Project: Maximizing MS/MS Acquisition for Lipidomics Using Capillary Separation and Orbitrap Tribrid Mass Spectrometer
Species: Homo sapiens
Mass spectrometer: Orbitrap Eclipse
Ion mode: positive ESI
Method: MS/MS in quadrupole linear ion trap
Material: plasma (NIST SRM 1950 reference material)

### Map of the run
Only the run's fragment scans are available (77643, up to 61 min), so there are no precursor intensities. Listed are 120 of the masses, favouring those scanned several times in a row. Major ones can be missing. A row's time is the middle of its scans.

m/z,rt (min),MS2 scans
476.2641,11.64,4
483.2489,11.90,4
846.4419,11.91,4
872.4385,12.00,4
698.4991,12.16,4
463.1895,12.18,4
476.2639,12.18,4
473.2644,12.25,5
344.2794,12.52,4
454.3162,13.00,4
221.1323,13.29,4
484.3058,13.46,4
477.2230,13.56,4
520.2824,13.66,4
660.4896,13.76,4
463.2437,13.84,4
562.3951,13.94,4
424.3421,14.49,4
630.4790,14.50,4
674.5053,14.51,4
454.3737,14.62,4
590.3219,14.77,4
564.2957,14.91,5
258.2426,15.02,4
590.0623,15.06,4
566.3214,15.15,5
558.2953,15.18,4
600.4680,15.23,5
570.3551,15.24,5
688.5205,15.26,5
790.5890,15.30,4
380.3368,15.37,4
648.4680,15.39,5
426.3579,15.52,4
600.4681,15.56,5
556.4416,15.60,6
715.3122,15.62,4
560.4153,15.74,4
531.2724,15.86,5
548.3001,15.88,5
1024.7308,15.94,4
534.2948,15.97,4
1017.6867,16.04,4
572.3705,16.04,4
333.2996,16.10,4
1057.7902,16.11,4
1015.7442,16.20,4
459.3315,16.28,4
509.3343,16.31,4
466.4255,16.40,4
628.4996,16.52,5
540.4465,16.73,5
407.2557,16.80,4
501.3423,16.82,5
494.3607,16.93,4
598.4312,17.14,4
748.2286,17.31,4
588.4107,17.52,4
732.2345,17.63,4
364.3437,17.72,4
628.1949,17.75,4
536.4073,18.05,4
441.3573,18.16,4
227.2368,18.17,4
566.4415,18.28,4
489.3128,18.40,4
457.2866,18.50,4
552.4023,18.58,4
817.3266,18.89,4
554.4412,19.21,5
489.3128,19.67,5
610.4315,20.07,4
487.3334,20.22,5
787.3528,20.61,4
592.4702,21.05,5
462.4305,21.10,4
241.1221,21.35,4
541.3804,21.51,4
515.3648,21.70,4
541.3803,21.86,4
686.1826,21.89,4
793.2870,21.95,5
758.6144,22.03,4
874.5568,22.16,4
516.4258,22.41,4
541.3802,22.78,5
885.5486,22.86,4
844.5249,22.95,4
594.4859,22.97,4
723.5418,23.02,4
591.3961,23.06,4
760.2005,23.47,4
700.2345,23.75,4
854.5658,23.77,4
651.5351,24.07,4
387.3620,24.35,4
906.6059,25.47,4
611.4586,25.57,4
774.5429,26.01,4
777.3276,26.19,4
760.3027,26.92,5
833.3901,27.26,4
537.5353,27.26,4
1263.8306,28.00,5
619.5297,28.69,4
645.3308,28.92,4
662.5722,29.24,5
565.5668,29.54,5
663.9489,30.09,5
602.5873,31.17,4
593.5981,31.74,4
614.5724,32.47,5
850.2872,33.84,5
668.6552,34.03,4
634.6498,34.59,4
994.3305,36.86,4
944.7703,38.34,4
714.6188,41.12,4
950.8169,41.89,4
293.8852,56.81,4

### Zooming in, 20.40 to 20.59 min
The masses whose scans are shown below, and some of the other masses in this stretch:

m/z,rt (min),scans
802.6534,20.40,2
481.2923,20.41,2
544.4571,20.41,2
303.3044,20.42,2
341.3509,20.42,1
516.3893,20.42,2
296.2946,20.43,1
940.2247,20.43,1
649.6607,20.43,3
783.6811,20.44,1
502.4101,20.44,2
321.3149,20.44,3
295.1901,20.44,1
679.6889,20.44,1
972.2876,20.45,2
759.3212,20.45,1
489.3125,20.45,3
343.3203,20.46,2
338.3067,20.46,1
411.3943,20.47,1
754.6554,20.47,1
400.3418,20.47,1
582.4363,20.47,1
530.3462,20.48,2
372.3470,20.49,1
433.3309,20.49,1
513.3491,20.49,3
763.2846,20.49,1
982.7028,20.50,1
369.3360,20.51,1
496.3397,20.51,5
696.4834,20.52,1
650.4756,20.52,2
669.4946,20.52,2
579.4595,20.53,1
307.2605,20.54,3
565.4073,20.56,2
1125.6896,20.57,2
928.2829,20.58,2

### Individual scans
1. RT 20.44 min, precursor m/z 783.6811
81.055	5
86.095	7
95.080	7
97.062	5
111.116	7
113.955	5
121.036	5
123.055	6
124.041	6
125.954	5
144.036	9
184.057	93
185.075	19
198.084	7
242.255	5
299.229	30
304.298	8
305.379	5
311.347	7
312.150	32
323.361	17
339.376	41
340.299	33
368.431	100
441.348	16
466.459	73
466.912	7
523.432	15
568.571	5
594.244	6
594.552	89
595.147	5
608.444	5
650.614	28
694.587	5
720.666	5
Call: Formula: undetermined. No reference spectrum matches.

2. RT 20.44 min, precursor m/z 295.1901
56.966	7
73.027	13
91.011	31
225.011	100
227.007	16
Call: Tentative composition C17H27O4+. Possibly formed in the source. Much of the strong signal is not assigned to this ion.

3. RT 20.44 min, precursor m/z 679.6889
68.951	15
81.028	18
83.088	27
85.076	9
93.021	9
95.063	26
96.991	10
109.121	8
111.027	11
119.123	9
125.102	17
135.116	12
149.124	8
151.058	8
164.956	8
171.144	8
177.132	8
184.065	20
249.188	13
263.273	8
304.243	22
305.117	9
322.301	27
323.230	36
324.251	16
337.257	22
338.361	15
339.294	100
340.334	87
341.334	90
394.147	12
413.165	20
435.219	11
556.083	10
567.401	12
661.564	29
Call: Formula: undetermined. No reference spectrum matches.

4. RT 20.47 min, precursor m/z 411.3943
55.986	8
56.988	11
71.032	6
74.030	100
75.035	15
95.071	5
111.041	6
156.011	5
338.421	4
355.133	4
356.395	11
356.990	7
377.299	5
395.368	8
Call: Tentative composition C25H51N2O2+. A better scan would help confirm this. Much of the strong signal is not assigned to this ion.

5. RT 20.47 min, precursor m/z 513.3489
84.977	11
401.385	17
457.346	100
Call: Tentative composition C32H50O3P+. A better scan would help confirm this. Much of the strong signal is not assigned to this ion.

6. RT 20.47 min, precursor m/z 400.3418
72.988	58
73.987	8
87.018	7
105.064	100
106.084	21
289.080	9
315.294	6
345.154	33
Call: Tentative composition C23H46NO4+. Much of the strong signal is not assigned to this ion.

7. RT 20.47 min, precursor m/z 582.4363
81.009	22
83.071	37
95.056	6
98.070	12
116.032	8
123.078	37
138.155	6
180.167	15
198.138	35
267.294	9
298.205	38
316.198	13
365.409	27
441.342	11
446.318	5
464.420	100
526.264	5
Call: Tentative composition C33H60NO7+. A better scan would help confirm this.

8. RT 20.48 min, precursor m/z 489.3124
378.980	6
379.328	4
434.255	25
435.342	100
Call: Ion formula C29H46O4P+; adduct and structure open. A better scan would help confirm this. Much of the strong signal is not assigned to this ion.

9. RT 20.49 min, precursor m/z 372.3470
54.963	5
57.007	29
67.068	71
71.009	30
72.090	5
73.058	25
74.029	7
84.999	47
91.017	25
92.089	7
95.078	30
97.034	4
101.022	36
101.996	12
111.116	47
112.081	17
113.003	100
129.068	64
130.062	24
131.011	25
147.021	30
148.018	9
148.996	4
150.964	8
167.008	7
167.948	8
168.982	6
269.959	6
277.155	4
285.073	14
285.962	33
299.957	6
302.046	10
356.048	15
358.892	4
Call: Tentative composition C22H46NO3+. Much of the strong signal is not assigned to this ion.

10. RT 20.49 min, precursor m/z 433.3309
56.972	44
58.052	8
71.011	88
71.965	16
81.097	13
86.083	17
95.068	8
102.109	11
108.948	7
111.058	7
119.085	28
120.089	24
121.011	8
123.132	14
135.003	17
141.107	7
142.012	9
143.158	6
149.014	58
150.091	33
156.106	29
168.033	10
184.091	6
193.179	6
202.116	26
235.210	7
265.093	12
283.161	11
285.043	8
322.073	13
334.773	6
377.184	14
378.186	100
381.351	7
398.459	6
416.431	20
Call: Tentative composition C27H45O4+. Much of the strong signal is not assigned to this ion.

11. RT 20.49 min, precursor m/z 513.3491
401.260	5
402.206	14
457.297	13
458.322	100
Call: Tentative composition C32H50O3P+. A better scan would help confirm this.

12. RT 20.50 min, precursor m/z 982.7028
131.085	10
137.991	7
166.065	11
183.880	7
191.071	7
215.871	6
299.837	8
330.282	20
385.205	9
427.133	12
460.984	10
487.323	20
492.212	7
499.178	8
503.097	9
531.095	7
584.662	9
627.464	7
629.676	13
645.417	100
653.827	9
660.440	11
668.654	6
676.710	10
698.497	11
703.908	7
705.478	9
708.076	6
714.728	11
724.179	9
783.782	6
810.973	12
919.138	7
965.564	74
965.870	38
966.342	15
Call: Formula: undetermined. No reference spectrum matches.

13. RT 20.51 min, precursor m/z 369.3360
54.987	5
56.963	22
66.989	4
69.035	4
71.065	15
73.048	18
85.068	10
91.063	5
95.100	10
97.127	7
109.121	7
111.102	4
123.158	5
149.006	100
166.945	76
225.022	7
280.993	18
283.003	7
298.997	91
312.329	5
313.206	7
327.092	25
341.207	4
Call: Ion formula C23H45O3+; adduct and structure open. A better scan would help confirm this. Much of the strong signal is not assigned to this ion.

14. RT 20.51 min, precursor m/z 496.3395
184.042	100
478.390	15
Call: Tentative composition C24H51NO7P+. A better scan would help confirm this.

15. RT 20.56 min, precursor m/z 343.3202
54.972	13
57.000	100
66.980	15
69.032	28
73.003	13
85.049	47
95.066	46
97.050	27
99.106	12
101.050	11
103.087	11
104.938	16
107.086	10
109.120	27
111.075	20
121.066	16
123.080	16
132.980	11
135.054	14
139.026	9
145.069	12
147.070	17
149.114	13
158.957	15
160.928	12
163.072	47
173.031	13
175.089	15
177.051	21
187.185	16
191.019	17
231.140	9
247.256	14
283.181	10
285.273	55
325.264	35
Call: Formula: undetermined. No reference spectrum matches.

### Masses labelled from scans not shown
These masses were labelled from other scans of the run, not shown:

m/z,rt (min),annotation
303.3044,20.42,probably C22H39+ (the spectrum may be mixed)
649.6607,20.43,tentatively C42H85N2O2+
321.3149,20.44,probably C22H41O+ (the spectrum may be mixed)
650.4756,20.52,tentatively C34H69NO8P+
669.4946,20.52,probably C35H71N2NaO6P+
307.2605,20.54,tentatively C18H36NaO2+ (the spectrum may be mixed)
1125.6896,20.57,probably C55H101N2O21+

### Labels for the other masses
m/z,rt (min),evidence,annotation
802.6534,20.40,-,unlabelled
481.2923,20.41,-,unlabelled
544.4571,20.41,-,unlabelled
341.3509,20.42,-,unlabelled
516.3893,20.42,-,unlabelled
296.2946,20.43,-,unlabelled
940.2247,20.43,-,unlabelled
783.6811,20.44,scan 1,unlabelled
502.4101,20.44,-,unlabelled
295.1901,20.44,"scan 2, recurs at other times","tentatively C17H27O4+ (the spectrum may be mixed) (perhaps background, or a peak's tail)"
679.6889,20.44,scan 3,unlabelled
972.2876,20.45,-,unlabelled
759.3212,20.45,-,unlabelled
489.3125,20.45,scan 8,probably C29H46O4P+ (the spectrum may be mixed)
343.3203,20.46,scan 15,unlabelled
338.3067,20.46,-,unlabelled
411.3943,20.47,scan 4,tentatively C25H51N2O2+ (the spectrum may be mixed)
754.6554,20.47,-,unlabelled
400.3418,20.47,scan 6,tentatively C23H46NO4+ (the spectrum may be mixed)
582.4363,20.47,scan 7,tentatively C33H60NO7+
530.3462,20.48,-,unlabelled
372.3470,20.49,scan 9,tentatively C22H46NO3+ (the spectrum may be mixed)
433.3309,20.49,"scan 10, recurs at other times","tentatively C27H45O4+ (the spectrum may be mixed) (perhaps background, or a peak's tail)"
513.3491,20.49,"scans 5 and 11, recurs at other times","tentatively C32H50O3P+ (the spectrum may be mixed) (perhaps background, or a peak's tail)"
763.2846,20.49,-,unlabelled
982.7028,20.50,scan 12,unlabelled
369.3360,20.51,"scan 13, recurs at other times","probably C23H45O3+ (the spectrum may be mixed) (perhaps background, or a peak's tail)"
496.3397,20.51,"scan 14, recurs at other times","tentatively C24H51NO7P+ (perhaps background, or a peak's tail)"
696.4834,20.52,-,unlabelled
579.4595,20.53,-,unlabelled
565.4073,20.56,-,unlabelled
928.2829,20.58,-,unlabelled